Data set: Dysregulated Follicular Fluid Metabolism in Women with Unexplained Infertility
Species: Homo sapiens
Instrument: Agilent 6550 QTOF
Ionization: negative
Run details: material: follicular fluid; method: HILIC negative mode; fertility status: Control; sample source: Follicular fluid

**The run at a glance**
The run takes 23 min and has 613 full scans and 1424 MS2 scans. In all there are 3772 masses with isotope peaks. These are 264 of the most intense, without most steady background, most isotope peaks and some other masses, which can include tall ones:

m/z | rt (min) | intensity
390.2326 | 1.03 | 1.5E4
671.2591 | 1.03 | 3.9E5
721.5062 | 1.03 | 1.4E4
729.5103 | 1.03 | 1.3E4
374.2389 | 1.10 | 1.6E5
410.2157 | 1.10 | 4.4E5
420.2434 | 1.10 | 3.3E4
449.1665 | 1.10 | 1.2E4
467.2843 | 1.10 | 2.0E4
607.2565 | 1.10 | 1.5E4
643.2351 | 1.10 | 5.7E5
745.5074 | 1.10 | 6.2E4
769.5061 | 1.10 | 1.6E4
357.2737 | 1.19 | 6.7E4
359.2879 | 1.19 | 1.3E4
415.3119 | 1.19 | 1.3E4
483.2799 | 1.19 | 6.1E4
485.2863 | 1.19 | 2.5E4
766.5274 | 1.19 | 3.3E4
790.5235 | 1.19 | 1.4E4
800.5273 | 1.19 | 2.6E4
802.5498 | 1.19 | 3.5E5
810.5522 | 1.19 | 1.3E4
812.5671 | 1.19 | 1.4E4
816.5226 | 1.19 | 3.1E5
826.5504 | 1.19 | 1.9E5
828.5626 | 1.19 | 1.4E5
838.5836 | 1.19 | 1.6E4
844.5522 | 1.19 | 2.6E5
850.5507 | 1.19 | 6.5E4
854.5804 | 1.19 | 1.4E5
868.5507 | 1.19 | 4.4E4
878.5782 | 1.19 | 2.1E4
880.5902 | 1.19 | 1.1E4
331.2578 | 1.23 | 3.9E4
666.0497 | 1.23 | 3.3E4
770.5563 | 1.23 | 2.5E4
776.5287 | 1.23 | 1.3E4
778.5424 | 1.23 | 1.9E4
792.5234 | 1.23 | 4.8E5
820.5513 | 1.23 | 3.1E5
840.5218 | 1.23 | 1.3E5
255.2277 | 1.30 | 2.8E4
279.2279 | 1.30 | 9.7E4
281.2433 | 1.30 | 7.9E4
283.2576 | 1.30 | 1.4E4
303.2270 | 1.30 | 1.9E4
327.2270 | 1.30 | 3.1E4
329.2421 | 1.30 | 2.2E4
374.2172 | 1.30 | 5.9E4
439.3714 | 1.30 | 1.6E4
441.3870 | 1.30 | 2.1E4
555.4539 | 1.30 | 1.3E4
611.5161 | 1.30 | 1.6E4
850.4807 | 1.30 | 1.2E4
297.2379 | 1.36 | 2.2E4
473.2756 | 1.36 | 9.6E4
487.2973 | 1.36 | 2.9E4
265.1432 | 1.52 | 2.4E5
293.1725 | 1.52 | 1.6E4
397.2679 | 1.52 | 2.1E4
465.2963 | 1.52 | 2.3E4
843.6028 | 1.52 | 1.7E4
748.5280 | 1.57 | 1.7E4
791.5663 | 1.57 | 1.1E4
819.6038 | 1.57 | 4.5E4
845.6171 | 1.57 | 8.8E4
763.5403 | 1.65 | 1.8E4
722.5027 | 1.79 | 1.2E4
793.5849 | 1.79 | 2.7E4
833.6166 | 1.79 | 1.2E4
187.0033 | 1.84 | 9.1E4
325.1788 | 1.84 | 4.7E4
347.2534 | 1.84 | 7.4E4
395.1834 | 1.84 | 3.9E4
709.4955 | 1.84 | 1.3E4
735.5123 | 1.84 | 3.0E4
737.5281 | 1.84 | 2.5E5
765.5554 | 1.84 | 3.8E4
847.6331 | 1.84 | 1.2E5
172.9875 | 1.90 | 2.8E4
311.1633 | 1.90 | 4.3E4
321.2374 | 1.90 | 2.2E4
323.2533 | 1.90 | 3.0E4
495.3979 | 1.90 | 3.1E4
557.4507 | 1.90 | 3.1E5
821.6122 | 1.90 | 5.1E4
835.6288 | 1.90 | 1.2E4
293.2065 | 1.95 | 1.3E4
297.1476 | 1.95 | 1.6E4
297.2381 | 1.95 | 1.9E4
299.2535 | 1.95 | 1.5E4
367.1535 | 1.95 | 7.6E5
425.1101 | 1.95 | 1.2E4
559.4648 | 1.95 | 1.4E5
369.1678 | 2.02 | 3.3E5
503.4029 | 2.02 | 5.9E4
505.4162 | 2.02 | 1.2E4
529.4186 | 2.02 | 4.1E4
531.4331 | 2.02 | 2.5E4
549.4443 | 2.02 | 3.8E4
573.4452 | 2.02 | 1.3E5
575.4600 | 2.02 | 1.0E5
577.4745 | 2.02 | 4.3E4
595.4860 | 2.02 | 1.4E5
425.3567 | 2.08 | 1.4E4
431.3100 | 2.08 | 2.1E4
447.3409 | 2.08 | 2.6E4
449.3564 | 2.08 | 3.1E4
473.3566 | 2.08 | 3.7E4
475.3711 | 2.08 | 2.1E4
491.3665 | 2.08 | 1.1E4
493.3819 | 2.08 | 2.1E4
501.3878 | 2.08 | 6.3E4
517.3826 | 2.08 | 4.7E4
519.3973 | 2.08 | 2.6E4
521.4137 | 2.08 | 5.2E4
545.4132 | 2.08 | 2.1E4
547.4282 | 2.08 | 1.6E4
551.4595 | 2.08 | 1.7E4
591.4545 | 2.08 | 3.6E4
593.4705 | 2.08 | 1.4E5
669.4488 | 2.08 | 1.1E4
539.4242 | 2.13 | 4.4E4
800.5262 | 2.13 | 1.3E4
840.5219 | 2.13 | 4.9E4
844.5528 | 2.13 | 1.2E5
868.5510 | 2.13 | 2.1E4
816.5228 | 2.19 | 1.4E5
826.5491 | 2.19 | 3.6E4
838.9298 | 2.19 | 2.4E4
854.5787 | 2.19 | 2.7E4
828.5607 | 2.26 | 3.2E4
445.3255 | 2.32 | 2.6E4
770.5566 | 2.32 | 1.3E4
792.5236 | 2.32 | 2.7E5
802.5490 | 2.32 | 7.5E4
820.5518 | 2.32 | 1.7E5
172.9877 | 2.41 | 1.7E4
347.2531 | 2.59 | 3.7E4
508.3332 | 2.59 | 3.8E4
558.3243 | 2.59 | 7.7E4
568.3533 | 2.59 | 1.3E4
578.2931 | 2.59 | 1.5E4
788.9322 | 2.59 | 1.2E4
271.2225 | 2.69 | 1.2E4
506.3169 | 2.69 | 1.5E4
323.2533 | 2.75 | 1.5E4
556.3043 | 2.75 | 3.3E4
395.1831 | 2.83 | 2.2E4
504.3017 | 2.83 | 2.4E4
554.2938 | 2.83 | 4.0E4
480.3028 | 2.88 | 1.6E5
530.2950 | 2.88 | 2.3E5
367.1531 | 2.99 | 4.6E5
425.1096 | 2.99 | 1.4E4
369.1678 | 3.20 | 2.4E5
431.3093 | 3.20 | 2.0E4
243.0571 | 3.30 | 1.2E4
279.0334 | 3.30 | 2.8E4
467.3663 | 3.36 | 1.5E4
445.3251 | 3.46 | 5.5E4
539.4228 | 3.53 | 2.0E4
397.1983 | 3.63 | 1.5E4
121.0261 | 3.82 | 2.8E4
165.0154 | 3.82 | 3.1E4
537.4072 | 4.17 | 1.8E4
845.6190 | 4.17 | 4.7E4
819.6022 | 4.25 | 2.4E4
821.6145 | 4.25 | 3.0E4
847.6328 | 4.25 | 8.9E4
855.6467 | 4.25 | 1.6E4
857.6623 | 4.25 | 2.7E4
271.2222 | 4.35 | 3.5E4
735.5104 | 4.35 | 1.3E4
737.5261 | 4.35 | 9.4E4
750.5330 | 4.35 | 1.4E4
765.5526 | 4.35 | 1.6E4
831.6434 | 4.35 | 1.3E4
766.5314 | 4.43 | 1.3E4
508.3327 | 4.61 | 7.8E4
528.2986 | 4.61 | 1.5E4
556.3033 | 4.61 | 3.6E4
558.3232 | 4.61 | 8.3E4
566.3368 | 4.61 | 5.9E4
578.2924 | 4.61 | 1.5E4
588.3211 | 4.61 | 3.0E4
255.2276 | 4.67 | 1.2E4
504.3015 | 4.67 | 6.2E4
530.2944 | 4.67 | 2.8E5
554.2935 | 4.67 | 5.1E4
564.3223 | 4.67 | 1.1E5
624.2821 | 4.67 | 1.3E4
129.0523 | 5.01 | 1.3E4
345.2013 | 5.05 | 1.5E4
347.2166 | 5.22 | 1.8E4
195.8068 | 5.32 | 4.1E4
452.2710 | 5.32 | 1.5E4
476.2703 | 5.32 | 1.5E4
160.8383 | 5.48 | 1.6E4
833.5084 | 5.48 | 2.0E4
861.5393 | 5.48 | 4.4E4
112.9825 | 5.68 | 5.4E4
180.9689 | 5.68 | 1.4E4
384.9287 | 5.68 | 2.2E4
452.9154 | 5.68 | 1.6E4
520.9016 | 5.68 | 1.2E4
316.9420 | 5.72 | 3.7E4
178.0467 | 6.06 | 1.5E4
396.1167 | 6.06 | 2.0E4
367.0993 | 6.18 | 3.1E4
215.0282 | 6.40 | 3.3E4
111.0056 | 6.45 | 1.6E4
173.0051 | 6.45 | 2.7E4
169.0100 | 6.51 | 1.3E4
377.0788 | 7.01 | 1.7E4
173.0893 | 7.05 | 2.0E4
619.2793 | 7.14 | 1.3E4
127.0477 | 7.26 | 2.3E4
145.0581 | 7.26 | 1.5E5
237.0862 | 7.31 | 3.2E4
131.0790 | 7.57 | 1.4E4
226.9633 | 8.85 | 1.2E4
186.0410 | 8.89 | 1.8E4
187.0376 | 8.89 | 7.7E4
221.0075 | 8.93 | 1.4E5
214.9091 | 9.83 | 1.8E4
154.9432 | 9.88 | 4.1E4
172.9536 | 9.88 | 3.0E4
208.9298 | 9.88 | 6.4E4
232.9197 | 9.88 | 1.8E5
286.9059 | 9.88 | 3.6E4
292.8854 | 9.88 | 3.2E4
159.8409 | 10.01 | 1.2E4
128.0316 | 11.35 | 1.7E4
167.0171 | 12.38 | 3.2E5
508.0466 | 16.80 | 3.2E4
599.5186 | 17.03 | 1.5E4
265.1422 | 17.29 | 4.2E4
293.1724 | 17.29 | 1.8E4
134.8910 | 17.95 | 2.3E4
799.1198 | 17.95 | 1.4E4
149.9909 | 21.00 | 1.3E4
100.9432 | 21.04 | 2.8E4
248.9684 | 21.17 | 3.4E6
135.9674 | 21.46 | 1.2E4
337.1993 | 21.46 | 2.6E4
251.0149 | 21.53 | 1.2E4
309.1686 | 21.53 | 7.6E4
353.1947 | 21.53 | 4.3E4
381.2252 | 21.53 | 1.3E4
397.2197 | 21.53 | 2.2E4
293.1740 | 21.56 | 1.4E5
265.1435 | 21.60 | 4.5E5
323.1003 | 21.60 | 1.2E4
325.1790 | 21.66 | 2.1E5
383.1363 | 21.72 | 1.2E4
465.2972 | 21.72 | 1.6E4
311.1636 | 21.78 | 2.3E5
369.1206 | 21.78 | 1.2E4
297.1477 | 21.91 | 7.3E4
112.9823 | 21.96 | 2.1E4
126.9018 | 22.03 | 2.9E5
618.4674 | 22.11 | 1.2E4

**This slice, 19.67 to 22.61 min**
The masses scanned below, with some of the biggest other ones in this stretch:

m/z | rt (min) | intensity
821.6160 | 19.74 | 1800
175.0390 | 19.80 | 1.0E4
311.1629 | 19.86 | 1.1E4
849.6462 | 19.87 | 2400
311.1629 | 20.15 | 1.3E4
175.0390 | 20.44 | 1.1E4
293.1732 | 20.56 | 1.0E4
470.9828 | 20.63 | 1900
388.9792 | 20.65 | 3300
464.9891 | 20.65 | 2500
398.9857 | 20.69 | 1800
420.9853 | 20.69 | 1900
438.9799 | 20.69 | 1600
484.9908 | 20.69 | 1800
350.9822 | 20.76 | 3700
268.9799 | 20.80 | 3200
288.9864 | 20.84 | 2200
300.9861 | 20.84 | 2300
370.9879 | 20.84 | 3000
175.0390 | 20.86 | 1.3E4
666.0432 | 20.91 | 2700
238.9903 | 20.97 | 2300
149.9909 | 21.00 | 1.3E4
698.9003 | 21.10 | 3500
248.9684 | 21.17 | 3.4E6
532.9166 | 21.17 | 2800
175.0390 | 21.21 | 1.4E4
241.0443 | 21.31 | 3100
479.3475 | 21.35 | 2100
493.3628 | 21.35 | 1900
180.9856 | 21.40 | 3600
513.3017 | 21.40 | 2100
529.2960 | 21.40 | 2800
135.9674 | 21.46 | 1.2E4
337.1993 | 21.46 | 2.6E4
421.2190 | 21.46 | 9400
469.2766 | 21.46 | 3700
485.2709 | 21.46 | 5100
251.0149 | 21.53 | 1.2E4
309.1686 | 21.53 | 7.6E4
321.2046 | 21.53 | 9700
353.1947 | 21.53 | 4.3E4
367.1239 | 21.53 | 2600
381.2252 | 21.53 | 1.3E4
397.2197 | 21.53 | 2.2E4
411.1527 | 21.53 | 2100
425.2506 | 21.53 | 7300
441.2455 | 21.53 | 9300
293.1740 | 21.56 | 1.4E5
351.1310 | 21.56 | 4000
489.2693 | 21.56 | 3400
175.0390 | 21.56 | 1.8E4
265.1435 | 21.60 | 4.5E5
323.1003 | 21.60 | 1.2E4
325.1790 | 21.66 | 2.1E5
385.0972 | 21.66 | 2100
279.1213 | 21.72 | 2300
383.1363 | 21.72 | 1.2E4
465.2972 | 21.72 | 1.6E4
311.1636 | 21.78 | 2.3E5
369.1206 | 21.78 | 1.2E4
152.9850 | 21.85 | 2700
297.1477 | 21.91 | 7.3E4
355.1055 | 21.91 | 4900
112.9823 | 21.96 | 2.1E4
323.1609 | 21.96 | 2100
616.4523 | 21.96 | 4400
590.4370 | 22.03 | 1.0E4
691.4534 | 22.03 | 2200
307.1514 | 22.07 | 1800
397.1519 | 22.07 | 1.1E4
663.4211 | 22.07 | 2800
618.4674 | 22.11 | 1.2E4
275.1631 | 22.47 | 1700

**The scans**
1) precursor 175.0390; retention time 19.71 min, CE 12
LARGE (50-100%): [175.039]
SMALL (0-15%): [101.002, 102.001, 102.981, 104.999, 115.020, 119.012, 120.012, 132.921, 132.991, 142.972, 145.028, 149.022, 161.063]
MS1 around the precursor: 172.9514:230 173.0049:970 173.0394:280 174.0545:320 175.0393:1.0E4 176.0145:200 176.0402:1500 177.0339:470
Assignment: Tentative composition C10H7O3-. This scan alone may not settle the call.

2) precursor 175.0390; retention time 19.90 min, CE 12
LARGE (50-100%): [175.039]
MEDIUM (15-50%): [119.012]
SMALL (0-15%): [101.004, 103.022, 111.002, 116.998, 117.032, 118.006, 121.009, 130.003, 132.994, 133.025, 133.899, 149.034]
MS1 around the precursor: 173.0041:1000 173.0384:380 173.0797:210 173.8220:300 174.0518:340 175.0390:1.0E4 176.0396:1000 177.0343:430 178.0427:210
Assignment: Tentative composition C10H7O3-. This scan alone may not settle the call.

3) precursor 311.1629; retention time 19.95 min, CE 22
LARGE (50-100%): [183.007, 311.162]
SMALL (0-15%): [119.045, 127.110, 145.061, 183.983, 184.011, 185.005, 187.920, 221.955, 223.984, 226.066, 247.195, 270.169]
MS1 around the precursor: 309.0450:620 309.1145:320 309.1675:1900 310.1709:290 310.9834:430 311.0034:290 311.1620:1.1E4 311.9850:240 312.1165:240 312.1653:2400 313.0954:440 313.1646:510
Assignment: Tentative composition C20H23O3-. Estimated probability 0.82.

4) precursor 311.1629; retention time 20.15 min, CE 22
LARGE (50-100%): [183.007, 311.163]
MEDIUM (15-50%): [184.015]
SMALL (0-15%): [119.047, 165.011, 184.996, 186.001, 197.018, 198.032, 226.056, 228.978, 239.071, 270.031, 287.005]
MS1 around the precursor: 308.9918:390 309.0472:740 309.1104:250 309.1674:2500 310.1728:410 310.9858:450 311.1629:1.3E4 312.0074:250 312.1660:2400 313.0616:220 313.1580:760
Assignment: Tentative composition C20H23O3-. This scan alone may not settle the call. Estimated probability 0.83.

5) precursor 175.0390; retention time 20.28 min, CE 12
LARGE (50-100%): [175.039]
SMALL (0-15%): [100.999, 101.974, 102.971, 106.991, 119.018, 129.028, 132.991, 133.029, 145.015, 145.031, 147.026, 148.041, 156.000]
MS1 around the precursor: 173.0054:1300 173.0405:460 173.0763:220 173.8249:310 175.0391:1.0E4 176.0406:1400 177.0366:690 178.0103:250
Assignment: Tentative composition C10H7O3-.

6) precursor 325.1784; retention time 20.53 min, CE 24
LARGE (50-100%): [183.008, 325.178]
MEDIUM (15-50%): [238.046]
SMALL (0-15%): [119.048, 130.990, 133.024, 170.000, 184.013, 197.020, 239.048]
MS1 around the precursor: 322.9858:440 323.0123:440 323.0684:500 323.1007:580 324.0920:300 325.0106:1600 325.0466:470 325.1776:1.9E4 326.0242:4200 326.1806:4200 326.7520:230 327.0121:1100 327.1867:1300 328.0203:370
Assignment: Probably not a sample metabolite as such: iron adduct ion, FeC12H33N2O4-. Estimated probability 0.54.

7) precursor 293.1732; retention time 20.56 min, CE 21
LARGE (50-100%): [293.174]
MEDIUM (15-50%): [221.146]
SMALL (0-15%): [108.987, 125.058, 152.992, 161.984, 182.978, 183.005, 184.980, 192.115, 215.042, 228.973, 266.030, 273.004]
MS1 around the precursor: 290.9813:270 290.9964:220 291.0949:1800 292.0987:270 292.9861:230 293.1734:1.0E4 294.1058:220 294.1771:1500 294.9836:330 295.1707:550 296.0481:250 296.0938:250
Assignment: Tentative composition C17H25O4-.

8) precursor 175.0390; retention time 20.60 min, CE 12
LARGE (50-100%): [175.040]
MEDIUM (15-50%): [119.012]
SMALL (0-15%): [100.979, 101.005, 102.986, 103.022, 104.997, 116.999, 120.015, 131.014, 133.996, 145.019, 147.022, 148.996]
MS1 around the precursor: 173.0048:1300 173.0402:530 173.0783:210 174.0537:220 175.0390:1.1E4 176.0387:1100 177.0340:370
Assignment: Tentative composition C10H7O3-.

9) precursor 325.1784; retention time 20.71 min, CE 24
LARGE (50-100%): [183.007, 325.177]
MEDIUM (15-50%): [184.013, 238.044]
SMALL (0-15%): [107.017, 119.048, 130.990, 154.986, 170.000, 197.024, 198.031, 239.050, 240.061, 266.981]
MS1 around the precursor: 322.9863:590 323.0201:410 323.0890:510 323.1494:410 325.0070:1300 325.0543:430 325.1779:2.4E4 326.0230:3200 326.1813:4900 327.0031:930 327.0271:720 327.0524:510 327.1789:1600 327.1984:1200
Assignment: Tentative composition C21H25O3-. Estimated probability 0.67.

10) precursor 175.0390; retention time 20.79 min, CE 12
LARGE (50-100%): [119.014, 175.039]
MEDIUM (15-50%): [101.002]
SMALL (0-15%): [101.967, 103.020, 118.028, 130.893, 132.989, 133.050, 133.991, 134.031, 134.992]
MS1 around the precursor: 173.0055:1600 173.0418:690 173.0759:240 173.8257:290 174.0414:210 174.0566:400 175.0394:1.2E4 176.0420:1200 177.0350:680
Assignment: Probably not a sample metabolite as such: calcium adduct ion, CaC4H11N2O3-. Estimated probability 0.82.

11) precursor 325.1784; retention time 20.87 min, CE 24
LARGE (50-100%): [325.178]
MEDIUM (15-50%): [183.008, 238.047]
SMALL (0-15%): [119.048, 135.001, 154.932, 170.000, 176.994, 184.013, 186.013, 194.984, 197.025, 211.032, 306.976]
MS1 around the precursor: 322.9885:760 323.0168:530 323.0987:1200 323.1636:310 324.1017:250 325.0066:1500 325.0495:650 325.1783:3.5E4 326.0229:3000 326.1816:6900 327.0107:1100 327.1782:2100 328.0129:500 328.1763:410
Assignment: Tentative composition C21H25O3-. Estimated probability 0.63.

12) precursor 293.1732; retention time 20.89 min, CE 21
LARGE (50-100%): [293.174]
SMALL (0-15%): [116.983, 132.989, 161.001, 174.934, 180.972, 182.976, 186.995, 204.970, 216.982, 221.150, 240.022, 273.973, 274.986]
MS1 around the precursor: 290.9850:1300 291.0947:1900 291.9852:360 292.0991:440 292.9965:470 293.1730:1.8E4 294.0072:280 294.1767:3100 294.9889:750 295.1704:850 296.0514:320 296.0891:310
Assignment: Tentative composition C17H25O4-.

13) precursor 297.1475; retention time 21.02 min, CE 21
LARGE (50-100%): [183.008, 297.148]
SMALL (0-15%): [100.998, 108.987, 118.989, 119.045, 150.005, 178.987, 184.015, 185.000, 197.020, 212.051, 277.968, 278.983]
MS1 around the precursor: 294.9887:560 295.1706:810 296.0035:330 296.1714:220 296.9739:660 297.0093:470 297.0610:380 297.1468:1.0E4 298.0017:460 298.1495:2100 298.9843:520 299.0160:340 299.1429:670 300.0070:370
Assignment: Composition C19H21O3-; not identified further. Estimated probability 0.94.

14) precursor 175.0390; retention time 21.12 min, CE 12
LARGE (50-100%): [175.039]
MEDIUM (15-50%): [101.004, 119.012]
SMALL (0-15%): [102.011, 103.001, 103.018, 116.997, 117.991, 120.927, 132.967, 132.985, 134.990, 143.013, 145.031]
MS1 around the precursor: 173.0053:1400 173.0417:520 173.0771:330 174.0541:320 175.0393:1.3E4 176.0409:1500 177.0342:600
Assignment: Composition C10H7O3-; not identified further. This scan alone may not settle the call.

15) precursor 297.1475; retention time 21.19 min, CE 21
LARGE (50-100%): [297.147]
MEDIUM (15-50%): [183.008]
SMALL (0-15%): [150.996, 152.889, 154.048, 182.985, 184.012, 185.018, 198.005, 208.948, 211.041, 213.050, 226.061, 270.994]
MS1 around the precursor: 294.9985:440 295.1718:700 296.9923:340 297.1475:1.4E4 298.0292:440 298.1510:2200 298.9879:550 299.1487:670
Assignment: Tentative composition C19H21O3-. Estimated probability 0.85.

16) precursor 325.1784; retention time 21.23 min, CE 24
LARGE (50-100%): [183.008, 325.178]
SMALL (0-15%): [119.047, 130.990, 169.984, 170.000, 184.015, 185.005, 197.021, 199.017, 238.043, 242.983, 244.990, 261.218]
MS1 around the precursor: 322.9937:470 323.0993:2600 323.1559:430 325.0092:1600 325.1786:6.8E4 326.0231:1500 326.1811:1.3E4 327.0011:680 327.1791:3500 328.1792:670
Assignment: Formula candidates: C21H25O3- 0.62. The first would be C21H26O3 as [M-H]-. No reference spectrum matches.

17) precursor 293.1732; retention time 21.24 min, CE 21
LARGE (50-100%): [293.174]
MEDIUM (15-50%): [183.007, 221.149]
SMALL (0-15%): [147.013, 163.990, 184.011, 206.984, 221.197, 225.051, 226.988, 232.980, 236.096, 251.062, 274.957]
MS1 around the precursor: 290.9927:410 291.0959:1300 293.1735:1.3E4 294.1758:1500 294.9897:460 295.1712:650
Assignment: Tentative composition C17H25O4-.

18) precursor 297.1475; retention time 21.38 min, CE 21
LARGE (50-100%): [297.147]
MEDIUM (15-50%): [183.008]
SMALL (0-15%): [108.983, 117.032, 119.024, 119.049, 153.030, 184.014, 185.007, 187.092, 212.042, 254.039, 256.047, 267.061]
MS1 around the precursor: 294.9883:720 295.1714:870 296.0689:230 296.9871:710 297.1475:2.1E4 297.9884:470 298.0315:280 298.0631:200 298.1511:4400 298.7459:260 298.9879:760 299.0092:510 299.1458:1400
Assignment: Likely formula C19H22O3 ([M-H]-, ion C19H21O3-).

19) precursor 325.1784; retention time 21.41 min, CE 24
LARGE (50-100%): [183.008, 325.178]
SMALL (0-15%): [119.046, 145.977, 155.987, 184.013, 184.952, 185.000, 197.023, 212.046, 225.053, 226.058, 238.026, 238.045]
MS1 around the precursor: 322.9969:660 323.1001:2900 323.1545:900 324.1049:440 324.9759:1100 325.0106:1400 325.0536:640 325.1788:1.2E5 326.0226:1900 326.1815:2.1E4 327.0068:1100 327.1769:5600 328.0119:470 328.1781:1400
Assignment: Probably not a sample metabolite as such: iron adduct ion, FeC12H33N2O4-. Estimated probability 0.54.

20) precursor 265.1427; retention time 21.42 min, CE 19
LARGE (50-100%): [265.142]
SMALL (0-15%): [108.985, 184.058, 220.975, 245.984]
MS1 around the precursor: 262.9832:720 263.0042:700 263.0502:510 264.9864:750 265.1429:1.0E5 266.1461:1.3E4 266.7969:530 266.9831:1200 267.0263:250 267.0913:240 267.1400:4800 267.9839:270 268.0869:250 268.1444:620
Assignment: Tentative composition C15H21O4-.

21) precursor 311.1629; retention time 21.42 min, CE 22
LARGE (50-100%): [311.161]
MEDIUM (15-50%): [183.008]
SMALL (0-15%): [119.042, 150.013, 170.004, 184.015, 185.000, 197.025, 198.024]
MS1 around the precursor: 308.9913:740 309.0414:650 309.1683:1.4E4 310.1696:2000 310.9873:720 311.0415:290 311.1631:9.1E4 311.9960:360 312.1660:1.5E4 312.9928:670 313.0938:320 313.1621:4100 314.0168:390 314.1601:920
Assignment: Formula candidates: C20H23O3- 0.65. The first would be C20H24O3 as [M-H]-. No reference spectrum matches.

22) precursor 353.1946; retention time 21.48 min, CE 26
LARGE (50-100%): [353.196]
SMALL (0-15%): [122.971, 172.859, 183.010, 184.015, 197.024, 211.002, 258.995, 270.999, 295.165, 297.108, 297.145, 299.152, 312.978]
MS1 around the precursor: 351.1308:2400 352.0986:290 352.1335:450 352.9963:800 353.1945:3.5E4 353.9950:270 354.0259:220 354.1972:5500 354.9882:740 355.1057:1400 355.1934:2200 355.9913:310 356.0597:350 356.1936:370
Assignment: Tentative composition C19H29O6-. Another ion of the same compound would help confirm this.

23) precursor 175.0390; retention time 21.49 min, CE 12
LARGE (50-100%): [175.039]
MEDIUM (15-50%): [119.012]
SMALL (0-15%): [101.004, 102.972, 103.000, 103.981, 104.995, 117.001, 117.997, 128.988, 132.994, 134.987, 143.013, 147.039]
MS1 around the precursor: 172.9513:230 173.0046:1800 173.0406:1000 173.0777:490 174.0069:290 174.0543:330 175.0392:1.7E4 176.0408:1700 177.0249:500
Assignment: Tentative composition C10H7O3-.

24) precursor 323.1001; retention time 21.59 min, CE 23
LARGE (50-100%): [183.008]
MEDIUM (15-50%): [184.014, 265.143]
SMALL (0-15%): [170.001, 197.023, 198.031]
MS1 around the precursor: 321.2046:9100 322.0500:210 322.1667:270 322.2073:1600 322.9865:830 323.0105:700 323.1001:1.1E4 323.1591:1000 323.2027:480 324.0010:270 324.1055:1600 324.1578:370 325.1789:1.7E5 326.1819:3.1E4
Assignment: Formula: undetermined. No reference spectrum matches.

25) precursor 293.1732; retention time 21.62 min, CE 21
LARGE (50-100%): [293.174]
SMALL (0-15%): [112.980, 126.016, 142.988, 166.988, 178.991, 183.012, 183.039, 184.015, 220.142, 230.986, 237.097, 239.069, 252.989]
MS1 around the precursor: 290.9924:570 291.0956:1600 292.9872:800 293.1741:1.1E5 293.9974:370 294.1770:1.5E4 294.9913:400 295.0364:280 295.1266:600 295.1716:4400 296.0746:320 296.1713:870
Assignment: Tentative composition C17H25O4-. This scan alone may not settle the call.

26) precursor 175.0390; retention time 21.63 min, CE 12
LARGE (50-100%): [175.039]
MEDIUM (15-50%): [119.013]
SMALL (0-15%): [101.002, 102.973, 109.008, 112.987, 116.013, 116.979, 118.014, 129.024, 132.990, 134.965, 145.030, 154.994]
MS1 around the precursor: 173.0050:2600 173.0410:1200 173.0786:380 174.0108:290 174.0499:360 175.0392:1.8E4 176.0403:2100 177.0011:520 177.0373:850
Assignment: Probably not a sample metabolite as such: calcium adduct ion, CaC4H11N2O3-. This scan alone may not settle the call. Estimated probability 0.80.

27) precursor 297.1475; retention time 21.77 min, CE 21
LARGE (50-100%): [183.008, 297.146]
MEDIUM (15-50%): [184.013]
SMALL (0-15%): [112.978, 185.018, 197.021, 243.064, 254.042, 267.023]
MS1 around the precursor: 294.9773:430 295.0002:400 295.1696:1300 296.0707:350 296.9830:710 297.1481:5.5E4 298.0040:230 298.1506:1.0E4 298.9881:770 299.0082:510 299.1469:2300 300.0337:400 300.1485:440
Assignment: Formula candidates: C19H21O3- 0.35. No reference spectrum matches.

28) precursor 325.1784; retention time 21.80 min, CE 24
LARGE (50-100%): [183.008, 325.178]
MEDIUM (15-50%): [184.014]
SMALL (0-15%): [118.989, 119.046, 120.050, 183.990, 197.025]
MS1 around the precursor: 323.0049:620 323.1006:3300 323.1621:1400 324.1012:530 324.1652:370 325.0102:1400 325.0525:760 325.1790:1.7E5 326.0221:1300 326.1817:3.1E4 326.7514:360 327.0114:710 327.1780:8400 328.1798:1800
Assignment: Probably not a sample metabolite as such: iron adduct ion, FeC12H33N2O4-. Estimated probability 0.54.

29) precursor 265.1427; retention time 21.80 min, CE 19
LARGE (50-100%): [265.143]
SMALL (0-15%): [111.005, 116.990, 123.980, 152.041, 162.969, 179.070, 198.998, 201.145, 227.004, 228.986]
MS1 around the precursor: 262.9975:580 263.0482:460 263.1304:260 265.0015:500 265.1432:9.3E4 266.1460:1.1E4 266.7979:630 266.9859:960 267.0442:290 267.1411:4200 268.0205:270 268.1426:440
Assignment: Tentative composition C15H21O4-.

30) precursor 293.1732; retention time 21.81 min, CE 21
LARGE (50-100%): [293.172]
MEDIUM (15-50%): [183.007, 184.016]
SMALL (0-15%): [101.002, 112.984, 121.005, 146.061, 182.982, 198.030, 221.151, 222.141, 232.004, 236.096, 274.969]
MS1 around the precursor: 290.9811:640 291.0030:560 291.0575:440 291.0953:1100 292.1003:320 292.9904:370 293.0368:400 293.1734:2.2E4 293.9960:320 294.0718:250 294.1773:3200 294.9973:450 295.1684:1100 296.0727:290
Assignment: Tentative composition C17H25O4-.

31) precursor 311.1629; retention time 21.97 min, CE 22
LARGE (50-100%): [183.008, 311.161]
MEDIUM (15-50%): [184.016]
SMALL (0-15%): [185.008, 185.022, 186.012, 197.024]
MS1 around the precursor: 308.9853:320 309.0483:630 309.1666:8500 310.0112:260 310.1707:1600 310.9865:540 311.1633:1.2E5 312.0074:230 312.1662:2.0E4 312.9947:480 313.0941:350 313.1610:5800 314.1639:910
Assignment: Formula candidates: C20H23O3- 0.88. The first would be C20H24O3 as [M-H]-. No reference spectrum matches.

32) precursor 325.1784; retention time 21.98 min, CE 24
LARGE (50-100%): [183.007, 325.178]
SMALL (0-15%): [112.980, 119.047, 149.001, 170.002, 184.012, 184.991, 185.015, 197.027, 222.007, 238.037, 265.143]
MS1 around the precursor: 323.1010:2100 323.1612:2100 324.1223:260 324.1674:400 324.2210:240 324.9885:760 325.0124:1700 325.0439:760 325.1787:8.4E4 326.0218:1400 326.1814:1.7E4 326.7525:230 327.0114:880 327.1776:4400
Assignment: Probably not a sample metabolite as such: iron adduct ion, FeC12H33N2O4-. Estimated probability 0.54.

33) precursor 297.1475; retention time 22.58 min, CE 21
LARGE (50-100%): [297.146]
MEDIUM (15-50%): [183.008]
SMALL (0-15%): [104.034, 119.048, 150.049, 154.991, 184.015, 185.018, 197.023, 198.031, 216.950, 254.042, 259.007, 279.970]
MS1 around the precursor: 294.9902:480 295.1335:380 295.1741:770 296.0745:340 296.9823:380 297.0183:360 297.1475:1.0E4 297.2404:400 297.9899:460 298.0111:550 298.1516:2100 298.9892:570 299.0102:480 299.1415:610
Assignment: Composition C19H21O3-; not identified further. Estimated probability 0.94.

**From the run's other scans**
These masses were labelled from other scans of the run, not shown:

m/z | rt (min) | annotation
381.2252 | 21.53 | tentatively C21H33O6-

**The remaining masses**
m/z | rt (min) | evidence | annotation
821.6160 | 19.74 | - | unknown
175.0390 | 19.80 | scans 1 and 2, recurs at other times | tentatively C10H7O3- (perhaps background, or a peak's tail)
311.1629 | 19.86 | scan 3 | tentatively C20H23O3-
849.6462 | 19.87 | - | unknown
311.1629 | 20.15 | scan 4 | tentatively C20H23O3-
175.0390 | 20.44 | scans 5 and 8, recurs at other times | tentatively C10H7O3- (perhaps background, or a peak's tail)
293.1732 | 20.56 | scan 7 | tentatively C17H25O4-
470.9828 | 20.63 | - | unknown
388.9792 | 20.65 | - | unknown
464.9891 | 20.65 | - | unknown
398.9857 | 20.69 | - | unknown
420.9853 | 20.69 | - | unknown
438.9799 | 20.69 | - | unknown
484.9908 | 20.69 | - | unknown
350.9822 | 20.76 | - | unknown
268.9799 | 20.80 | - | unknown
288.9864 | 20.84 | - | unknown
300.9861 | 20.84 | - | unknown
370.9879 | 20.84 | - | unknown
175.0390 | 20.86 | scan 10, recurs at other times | probably a calcium adduct ion (perhaps background, or a peak's tail)
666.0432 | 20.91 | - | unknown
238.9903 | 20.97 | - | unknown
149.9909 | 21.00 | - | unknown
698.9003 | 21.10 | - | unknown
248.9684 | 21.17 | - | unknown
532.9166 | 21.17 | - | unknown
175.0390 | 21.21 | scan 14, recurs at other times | probably C10H7O3- (perhaps background, or a peak's tail)
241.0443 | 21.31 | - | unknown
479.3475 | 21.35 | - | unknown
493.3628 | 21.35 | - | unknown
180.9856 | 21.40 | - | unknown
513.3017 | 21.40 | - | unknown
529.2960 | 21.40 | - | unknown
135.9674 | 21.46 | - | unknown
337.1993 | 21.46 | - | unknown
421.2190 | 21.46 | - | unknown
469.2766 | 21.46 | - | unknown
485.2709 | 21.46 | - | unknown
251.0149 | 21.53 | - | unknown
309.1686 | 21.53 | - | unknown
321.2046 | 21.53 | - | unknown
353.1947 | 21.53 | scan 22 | tentatively C19H29O6-
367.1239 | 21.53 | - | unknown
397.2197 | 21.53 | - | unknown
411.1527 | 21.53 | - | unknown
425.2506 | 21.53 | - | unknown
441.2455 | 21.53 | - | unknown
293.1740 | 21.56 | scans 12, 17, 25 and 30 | tentatively C17H25O4-
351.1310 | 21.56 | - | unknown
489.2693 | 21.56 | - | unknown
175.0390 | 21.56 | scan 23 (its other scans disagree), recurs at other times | tentatively C10H7O3- (perhaps background, or a peak's tail)
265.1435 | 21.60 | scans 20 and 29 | tentatively C15H21O4-
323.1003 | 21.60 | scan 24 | unknown
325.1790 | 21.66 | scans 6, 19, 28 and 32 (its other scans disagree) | probably an iron adduct ion
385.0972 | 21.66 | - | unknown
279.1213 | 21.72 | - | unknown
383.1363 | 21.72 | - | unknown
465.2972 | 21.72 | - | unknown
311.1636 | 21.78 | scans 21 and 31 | unknown
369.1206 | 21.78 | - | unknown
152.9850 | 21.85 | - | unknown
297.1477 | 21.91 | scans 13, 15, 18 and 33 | probably C19H22O3 [M-H]-
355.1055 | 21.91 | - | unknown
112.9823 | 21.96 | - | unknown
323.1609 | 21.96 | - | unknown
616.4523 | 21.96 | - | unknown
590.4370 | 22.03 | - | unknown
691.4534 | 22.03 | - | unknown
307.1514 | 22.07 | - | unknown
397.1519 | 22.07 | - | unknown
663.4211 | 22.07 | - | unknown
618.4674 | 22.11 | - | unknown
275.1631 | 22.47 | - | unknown